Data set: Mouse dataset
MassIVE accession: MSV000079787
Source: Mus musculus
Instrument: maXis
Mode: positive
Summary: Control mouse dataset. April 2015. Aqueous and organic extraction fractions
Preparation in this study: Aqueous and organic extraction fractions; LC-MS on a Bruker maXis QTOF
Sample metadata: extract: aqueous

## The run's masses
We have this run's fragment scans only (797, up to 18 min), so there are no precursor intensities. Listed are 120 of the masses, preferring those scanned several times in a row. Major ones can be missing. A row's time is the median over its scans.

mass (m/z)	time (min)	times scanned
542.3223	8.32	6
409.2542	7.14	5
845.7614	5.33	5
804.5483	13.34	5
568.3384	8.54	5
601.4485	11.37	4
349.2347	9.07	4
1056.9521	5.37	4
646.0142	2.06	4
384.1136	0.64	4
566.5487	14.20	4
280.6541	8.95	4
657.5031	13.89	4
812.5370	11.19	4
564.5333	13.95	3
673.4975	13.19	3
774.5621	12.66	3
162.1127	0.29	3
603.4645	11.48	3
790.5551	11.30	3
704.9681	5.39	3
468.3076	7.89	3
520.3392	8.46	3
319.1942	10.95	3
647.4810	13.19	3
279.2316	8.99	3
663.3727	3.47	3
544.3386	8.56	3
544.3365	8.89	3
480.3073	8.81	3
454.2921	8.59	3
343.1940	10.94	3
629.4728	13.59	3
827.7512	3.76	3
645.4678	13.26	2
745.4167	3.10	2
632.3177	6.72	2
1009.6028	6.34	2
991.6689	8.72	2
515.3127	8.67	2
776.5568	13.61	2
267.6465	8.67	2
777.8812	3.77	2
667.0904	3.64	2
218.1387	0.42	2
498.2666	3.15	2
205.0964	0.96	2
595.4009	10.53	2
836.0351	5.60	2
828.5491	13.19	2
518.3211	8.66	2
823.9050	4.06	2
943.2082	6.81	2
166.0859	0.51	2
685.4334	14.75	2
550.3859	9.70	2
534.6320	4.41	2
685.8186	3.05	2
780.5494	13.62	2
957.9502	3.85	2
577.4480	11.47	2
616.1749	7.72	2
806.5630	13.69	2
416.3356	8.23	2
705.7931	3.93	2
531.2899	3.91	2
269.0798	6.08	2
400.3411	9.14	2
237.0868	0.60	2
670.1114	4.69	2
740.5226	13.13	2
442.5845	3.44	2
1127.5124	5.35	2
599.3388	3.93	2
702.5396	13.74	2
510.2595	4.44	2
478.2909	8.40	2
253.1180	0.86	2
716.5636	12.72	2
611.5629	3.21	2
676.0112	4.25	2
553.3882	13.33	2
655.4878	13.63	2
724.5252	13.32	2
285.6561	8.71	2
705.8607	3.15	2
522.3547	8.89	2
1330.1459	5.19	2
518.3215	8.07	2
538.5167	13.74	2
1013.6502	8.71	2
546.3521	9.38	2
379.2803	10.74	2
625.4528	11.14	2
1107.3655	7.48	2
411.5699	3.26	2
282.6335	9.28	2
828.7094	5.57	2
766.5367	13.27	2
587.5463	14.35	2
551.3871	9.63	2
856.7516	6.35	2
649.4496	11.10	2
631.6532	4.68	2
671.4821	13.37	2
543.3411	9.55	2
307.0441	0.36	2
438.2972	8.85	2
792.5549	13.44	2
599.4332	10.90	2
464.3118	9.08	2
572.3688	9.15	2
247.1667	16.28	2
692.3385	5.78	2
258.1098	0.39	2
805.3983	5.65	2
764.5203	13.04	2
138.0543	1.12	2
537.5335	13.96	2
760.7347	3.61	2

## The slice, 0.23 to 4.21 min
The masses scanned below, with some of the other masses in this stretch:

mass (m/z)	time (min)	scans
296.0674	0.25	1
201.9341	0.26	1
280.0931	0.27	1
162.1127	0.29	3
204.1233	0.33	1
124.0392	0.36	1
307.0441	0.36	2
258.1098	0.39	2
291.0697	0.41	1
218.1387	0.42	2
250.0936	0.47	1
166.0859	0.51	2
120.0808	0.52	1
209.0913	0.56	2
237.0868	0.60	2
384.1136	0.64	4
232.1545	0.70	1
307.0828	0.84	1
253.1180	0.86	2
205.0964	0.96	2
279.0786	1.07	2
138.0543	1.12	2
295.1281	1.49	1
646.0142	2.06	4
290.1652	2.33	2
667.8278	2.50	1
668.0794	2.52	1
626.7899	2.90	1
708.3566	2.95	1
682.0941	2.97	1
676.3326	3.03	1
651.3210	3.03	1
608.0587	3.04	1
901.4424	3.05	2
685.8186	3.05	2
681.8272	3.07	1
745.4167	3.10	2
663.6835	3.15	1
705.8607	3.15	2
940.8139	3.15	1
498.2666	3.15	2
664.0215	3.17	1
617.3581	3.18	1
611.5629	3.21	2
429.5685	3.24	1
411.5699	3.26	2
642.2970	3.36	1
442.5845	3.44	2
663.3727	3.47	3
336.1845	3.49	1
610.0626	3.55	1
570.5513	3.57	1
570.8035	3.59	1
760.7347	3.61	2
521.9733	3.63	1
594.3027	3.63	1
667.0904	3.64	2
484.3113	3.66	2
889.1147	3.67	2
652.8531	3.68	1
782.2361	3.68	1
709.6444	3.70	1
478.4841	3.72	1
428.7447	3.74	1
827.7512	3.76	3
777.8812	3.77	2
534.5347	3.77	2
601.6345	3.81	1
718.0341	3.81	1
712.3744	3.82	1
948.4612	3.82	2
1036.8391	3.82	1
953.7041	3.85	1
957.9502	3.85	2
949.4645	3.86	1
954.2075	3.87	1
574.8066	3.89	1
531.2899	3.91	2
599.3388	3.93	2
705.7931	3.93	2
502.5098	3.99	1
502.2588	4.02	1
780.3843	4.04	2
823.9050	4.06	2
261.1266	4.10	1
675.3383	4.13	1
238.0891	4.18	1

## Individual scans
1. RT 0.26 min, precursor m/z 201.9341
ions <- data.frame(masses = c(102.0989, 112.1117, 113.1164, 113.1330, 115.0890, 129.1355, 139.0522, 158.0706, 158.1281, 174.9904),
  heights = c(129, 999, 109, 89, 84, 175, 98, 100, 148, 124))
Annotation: Not annotated.

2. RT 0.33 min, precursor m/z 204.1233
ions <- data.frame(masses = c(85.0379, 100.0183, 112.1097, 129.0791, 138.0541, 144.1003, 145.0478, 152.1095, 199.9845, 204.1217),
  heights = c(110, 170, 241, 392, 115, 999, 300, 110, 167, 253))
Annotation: Best ion formula, uncertain: C9H18NO4+.
Annotated peaks: 204.1217 precursor | 145.0478 C6H9O4+ loss of C3H9N | 144.1003 C7H14NO2+ loss of C2H4O2 | 138.0541 C7H8NO2+

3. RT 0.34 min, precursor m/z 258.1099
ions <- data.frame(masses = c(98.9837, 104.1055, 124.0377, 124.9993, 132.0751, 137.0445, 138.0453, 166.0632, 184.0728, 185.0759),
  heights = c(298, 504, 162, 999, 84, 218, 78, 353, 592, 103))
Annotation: Composition C8H21NO6P+; not identified further.
Annotated peaks: 184.0728 C5H15NO4P+ loss of C3H6O2 | 124.9993 C2H6O4P+ | 124.0377 C6H6NO2+ | 104.1055 C5H14NO+ | 98.9837 H4O4P+

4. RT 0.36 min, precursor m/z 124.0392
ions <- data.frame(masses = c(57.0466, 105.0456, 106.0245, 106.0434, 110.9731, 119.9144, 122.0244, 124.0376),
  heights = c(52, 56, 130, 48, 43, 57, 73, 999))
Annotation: Best ion formula, uncertain: C6H6NO2+.

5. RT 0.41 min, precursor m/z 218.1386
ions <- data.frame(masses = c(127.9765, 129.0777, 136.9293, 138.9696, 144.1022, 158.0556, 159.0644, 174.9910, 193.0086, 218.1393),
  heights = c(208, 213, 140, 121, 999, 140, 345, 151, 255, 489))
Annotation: Best ion formula, uncertain: C10H20NO4+.

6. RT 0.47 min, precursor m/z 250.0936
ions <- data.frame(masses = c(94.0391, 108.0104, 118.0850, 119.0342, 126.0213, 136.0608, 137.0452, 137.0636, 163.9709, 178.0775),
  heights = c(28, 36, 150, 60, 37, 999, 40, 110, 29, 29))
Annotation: Likely formula C10H11N5O3 ([M+H]+, ion C10H12N5O3+).
Structure candidates for C10H11N5O3 [M+H]+, most likely first: Nc1ncnc2c1ncn2C1OC(CO)C2OC21: 0.09 | 2-(6-aminopurin-9-yl)-5-methylideneoxolane-3,4-diol, C=C1OC(n2cnc3c(N)ncnc32)C(O)C1O: 0.06 | not listed: 0.85
Annotated peaks: 137.0452 C5H5N4O+ | 136.0608 C5H6N5+ | 119.0342 C5H3N4+

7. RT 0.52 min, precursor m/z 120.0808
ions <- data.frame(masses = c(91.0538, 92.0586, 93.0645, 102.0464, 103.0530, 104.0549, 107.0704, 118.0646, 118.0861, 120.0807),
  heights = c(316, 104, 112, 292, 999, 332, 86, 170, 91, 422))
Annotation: Composition C8H10N+; not identified further. This scan alone may not settle the call.
Annotated peaks: 103.0530 C8H7+ loss of NH3 | 102.0464 C8H6+• | 91.0538 C7H7+ loss of CH3N

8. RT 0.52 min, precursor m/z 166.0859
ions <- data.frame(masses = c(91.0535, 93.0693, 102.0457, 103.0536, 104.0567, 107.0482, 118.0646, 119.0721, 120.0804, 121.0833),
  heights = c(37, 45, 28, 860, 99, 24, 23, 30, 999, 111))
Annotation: [M+H]+ of Phenylalanine (C9H11NO2); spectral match. NC(Cc1ccccc1)C(=O)O. Class: Carboxylic acids and derivatives.
Annotated peaks: 118.0646 C8H8N+ loss of CH4O2 | 107.0482 C7H7O+ loss of C2H5NO | 103.0536 C8H7+ loss of CH5NO2 | 93.0693 C7H9+ from *Cc1ccccc1 | 91.0535 C7H7+ benzyl/tropylium

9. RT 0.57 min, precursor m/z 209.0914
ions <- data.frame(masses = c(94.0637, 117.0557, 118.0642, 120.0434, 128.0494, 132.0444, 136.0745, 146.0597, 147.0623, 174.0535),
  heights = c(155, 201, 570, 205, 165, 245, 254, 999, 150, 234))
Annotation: [M+H]+ of C10H12N2O3. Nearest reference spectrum Kynurenine, C(=O)(CC(N)C(=O)O)c1ccccc1N; the fit is partial, so an isomer is as likely. (Organic oxygen compounds > Organooxygen compounds).
Annotated peaks: 174.0535 C10H8NO2+ loss of H2O + NH3 | 146.0597 C9H8NO+ loss of CH5NO2 | 136.0745 C8H10NO+ loss of C2H3NO2 | 132.0444 C8H6NO+ loss of C2H7NO2 | 128.0494 C9H6N+ | 120.0434 C7H6NO+ loss of C3H7NO2 | 118.0642 C8H8N+ loss of C2H5NO3 | 117.0557 C8H7N+• | 94.0637 C6H8N+

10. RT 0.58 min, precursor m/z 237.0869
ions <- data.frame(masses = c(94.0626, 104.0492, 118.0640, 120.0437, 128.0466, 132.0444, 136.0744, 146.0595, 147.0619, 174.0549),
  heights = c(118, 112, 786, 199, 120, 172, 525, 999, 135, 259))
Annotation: C11H12N2O4, seen as [M+H]+; assigned to Formylkynurenine, NC(CC(=O)c1ccccc1NC=O)C(=O)O.
Structure candidates for C11H12N2O4 [M+H]+, most likely first: Formylkynurenine, NC(CC(=O)c1ccccc1NC=O)C(=O)O: 0.93 | not listed: 0.07
Annotated peaks: 174.0549 C10H8NO2+ loss of CH5NO2 | 146.0595 C9H8NO+ loss of C2H5NO3 | 136.0744 C8H10NO+ | 132.0444 C8H6NO+ | 120.0437 C7H6NO+ from *c1ccccc1NC=O | 118.0640 C8H8N+ | 104.0492 C7H6N+

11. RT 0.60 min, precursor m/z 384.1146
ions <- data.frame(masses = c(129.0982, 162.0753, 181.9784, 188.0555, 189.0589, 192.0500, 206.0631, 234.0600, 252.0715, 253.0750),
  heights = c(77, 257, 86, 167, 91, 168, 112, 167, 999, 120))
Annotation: C14H17N5O8, [M+H]+: S-N6-succinyladenosine or an isomer (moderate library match). C1(CO)OC(n2cnc3c(NC(CC(=O)O)C(=O)O)ncnc32)C(O)C1O. Belongs to Nucleosides, nucleotides, and analogues > Purine nucleosides.
Annotated peaks: 252.0715 C9H10N5O4+

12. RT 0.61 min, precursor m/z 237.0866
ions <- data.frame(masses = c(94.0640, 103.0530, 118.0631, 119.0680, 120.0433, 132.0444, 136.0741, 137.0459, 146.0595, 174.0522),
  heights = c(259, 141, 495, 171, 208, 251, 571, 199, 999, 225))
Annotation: Likely Formylkynurenine, NC(CC(=O)c1ccccc1NC=O)C(=O)O (C11H12N2O4, [M+H]+).
Structure candidates for C11H12N2O4 [M+H]+, most likely first: Formylkynurenine, NC(CC(=O)c1ccccc1NC=O)C(=O)O: 0.80 | 4-(2-aminophenyl)-2-formamido-4-oxobutanoic acid, Nc1ccccc1C(=O)CC(NC=O)C(=O)O: 0.13 | not listed: 0.07
Annotated peaks: 146.0595 C9H8NO+ loss of C2H5NO3 | 137.0459 C7H7NO2+• | 136.0741 C8H10NO+ | 132.0444 C8H6NO+ | 120.0433 C7H6NO+ from *c1ccccc1NC=O | 118.0631 C8H8N+ | 103.0530 C8H7+ | 94.0640 C6H8N+

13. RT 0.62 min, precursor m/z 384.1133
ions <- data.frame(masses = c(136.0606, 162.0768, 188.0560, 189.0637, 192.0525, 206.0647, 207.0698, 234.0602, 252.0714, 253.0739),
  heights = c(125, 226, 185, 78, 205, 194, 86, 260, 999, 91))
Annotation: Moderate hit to S-N6-succinyladenosine, O=C(O)C(CC(=O)O)Nc1ncnc2c1ncn2C1OC(CO)C(O)C1O; C14H17N5O8 as [M+H]+. The formula is firmer than the structure.
Annotated peaks: 252.0714 C9H10N5O4+ | 192.0525 C9H8N2O3+• | 188.0560 C8H6N5O+ | 162.0768 C7H8N5+

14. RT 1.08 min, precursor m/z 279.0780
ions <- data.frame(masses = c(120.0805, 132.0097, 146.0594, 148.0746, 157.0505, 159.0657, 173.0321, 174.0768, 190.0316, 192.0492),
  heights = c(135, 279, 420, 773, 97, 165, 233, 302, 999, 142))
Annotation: Likely O=C(O)C1CSC(Cc2c[nH]c3ccc(O)cc23)N1 (C13H14N2O3S, [M+H]+). Class: Carboxylic acids and derivatives.
Structure candidates for C13H14N2O3S [M+H]+, most likely first: O=C(O)C1CSC(Cc2c[nH]c3ccc(O)cc23)N1: 0.70 | not listed: 0.30
Annotated peaks: 190.0316 C10H8NOS+ loss of C3H7NO2 | 174.0768 C10H10N2O+• | 173.0321 C9H5N2O2+ | 159.0657 C10H9NO+• | 148.0746 C9H10NO+ from *Cc1c[nH]c2ccc(O)cc12 | 146.0594 C9H8NO+ from *Cc1c[nH]c2ccc(O)cc12 | 132.0097 C4H6NO2S+ from *C1NC(C(=O)O)CS1

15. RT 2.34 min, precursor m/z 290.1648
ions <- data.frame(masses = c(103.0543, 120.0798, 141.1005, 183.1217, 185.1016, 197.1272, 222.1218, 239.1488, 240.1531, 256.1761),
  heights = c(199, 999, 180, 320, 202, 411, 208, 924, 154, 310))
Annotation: Losses from the precursor: H2S to 256.1761. Low-mass fragments fit 103.0543 C8H7+.

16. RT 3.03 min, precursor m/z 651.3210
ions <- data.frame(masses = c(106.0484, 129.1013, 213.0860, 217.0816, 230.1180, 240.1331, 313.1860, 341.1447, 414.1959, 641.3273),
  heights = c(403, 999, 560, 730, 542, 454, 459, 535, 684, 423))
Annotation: Low-mass fragments fit 106.0484 C3H8NO3+.

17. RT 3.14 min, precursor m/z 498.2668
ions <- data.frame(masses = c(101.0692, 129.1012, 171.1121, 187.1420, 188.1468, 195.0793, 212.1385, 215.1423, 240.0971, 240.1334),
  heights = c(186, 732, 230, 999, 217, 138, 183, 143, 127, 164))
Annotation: Formula only (level 4): ion C22H37FN7O3S+; adduct uncertain.
Annotated peaks: 187.1420 C9H19N2O2+ | 171.1121 C8H15N2O2+

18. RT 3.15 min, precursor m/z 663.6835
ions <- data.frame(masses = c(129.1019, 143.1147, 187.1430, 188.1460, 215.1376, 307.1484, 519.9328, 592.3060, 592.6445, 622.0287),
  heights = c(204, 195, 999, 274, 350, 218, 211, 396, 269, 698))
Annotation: No confident match or formula.

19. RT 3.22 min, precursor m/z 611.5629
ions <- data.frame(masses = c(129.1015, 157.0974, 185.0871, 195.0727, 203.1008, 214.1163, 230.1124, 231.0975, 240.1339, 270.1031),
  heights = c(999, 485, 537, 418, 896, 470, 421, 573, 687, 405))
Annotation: Unassigned.

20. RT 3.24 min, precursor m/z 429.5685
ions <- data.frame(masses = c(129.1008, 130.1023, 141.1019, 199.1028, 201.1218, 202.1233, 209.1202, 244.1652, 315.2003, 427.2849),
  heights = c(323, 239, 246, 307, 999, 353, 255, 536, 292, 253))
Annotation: Low-mass fragments fit 141.1019 C7H13N2O+.

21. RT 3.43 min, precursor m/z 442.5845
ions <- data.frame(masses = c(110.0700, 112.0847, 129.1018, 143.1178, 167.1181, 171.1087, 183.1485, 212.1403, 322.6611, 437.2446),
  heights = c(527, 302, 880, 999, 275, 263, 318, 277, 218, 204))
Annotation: Low-mass fragments fit 167.1181 C9H15N2O+, 143.1178 C7H15N2O+.

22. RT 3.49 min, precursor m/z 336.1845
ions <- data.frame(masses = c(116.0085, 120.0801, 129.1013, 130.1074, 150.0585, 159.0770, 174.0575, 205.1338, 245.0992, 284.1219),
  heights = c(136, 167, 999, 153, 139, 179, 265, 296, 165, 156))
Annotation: No confident match or formula.

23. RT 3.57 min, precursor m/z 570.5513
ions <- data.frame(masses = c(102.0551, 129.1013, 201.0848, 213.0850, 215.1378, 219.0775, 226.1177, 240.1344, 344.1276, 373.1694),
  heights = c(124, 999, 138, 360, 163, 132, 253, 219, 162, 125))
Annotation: Low-mass fragments fit 102.0551 C4H8NO2+.

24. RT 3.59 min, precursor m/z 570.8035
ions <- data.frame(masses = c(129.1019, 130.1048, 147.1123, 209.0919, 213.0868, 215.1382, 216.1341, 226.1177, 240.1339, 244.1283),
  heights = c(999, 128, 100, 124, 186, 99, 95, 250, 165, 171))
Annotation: Unassigned.

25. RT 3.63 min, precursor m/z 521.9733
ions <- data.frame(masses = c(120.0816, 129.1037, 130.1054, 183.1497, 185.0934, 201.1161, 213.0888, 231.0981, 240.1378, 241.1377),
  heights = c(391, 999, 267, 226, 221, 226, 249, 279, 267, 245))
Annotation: Unknown.

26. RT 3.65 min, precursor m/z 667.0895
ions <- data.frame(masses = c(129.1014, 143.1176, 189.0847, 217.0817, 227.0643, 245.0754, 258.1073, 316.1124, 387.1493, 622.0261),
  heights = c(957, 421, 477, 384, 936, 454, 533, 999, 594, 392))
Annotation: Tentative formulas, best first: C19H25N8O15P2+, score 0.35. Losses from the precursor: C2H7N to 622.0261. Low-mass fragments fit 143.1176 C7H15N2O+.

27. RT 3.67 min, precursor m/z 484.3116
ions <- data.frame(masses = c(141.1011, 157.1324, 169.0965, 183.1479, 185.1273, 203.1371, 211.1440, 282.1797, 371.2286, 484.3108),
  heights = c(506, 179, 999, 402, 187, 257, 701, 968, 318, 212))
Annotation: Likely formula C23H41N5O6 ([M+H]+, ion C23H42N5O6+). Class: Polypeptides.
Annotated peaks: 484.3108 precursor | 282.1797 C14H24N3O3+ | 211.1440 C11H19N2O2+ | 203.1371 C9H19N2O3+ | 185.1273 C9H17N2O2+ | 183.1479 C10H19N2O+ | 169.0965 C8H13N2O2+ | 157.1324 C8H17N2O+ | 141.1011 C7H13N2O+

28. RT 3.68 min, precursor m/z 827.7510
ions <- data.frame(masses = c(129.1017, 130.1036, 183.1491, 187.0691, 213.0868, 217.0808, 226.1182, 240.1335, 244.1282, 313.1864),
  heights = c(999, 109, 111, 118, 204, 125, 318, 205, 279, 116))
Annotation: Unassigned.

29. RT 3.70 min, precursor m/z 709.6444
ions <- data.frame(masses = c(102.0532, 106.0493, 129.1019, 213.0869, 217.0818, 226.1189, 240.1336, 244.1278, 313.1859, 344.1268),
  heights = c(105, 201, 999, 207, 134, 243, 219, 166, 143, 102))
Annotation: Tentative formulas, best first: C43H85N2O5+, score 0.31. Low-mass fragments fit 106.0493 C3H8NO3+, 102.0532 C4H8NO2+.

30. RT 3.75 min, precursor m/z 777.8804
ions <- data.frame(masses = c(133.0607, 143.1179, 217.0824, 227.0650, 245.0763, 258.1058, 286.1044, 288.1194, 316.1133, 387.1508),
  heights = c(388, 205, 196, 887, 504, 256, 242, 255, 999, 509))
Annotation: Low-mass fragments fit 143.1179 C7H15N2O+.

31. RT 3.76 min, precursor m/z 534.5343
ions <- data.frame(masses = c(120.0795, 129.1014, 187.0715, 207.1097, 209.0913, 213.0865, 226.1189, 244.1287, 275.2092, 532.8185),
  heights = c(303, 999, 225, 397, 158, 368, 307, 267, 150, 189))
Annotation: Not annotated.

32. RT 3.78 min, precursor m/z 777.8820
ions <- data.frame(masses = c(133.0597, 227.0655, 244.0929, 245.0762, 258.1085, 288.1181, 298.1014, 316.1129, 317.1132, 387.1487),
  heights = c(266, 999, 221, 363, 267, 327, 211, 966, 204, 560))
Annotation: Unknown.

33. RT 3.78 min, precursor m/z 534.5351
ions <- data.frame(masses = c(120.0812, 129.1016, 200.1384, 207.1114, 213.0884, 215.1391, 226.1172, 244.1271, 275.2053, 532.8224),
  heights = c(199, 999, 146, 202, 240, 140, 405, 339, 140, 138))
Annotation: Unknown.

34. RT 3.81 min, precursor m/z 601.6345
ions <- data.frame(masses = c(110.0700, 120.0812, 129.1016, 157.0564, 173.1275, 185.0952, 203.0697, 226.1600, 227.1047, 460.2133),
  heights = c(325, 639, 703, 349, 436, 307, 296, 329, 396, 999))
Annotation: Unassigned.

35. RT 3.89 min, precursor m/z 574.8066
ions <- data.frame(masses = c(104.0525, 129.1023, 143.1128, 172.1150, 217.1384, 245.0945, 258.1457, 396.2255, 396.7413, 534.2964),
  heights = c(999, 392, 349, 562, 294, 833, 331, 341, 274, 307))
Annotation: Not annotated.

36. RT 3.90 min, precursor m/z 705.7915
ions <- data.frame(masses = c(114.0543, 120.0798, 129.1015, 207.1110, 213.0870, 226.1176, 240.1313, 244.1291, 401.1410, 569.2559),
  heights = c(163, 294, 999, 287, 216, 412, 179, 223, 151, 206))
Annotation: Low-mass fragments fit 114.0543 C5H8NO2+.

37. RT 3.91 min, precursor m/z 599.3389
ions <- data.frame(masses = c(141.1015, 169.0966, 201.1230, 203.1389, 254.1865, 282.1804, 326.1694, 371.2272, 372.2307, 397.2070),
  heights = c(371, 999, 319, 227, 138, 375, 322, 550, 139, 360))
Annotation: Likely formula C27H46N6O9 ([M+H]+, ion C27H47N6O9+). Class: Polypeptides.
Annotated peaks: 397.2070 C18H29N4O6+ | 326.1694 C15H24N3O5+ | 282.1804 C14H24N3O3+ | 203.1389 C9H19N2O3+ | 201.1230 C9H17N2O3+ | 169.0966 C8H13N2O2+ | 141.1015 C7H13N2O+

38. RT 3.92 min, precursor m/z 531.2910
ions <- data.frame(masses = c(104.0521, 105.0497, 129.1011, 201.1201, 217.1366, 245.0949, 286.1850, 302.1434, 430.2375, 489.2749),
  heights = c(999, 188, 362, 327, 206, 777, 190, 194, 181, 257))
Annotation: Unknown.

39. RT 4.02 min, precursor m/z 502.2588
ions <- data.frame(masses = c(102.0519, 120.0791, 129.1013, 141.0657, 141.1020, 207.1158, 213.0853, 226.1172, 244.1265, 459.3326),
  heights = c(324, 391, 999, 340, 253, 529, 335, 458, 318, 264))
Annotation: Low-mass fragments fit 141.1020 C7H13N2O+.

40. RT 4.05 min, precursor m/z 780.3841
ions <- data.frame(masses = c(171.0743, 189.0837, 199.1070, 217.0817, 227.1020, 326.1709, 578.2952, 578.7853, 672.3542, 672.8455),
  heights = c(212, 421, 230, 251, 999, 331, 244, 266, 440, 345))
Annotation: Not annotated.

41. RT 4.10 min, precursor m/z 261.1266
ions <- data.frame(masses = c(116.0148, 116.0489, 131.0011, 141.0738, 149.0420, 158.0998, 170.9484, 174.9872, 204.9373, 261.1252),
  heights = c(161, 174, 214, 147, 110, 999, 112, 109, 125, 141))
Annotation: Tentative formulas, best first: C11H21N2O3S+, score 0.18.

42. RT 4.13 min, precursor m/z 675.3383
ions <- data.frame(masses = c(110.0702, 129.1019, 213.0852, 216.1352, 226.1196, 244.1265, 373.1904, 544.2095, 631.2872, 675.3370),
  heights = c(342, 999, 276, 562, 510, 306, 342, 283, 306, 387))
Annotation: Unknown.

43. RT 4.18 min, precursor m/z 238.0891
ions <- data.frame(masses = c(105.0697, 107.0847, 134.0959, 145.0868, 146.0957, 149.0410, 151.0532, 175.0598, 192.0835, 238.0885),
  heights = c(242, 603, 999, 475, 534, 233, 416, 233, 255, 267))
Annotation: Likely formula C12H15NO2S ([M+H]+, ion C12H16NO2S+). Class: Carboxylic acids and derivatives.
Structure candidates for C12H15NO2S [M+H]+, most likely first: 2-(3,4-dimethylphenyl)-1,3-thiazolidine-4-carboxylic acid, Cc1ccc(C2NC(C(=O)O)CS2)cc1C: 0.15 | 2-(3,5-dimethylphenyl)-1,3-thiazolidine-4-carboxylic acid, Cc1cc(C)cc(C2NC(C(=O)O)CS2)c1: 0.15 | not listed: 0.70
Annotated peaks: 238.0885 precursor | 192.0835 C11H14NS+ loss of CH2O2 | 151.0532 C12H7+ | 149.0410 C9H9S+ loss of C3H7NO2 | 146.0957 C10H12N+ loss of C2H4O2S | 145.0868 C10H11N+• | 134.0959 C9H12N+ | 107.0847 C8H11+ | 105.0697 C8H9+

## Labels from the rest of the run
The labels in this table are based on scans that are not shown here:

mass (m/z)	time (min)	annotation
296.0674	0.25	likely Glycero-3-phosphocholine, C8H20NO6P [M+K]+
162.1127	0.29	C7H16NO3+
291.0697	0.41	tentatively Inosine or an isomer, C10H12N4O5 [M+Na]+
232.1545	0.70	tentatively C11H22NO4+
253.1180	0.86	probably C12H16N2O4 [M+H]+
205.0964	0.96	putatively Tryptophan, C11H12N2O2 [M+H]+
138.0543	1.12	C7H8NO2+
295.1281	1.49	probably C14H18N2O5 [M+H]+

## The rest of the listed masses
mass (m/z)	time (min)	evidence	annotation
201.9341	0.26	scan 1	unassigned
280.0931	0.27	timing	probably [M+Na]+ of the molecule that gives 296.0674 (likely Glycero-3-phosphocholine)
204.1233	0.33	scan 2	tentatively C9H18NO4+
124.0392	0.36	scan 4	tentatively C6H6NO2+
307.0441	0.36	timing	probably [M+K]+ of the molecule that gives 291.0697 (tentatively Inosine or an isomer)
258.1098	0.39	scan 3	C8H21NO6P+
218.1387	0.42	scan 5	tentatively C10H20NO4+
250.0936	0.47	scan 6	probably C10H11N5O3 [M+H]+
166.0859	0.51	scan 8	putatively Phenylalanine, C9H11NO2 [M+H]+
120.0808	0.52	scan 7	probably C8H10N+
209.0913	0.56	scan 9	tentatively Kynurenine or an isomer, C10H12N2O3 [M+H]+
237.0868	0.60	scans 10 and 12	Formylkynurenine, C11H12N2O4 [M+H]+
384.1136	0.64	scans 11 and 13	tentatively S-N6-succinyladenosine or an isomer, C14H17N5O8 [M+H]+
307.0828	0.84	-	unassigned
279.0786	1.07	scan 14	likely O=C(O)C1CSC(Cc2c[nH]c3ccc(O)cc23)N1, C13H14N2O3S [M+H]+
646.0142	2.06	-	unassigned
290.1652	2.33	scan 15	unassigned
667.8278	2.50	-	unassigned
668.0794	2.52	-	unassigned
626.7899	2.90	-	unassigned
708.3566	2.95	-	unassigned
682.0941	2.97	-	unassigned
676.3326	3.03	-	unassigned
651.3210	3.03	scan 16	unassigned
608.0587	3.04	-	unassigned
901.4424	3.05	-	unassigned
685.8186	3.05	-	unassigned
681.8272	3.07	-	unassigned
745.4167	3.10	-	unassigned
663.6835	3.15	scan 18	unassigned
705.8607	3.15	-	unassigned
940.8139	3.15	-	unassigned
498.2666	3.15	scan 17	C22H37FN7O3S+
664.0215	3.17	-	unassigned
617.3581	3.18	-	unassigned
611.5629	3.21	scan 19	unassigned
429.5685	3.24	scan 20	unassigned
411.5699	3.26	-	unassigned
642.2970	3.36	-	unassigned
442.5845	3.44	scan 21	unassigned
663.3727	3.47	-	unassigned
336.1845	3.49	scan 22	unassigned
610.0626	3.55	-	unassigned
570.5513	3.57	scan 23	unassigned
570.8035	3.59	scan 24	unassigned
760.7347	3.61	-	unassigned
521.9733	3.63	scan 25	unassigned
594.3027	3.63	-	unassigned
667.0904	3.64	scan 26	unassigned
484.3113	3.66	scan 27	probably C23H41N5O6 [M+H]+
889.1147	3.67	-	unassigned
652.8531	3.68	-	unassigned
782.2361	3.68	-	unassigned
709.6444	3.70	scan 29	unassigned
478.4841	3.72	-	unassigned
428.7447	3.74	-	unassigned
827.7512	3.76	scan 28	unassigned
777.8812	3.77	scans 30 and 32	unassigned
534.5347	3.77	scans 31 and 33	unassigned
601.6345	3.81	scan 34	unassigned
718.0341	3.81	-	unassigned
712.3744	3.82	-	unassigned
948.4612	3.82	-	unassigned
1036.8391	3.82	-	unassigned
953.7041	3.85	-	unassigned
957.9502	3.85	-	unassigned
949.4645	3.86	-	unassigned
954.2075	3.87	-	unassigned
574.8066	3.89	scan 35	unassigned
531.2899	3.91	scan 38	unassigned
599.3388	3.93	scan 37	probably C27H46N6O9 [M+H]+
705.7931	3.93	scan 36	unassigned
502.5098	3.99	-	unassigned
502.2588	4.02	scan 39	unassigned
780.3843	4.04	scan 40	unassigned
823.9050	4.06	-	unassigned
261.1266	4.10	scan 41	unassigned
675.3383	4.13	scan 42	unassigned
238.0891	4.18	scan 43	probably C12H15NO2S [M+H]+

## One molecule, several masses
- At 0.25 min, 2 masses probably come from one molecule, likely Glycero-3-phosphocholine (C8H20NO6P): 296.0674 [M+K]+ and 280.0931 [M+Na]+.
- At 0.41 min, 2 masses probably come from one molecule, tentatively Inosine or an isomer (C10H12N4O5): 291.0697 [M+Na]+ and 307.0441 [M+K]+.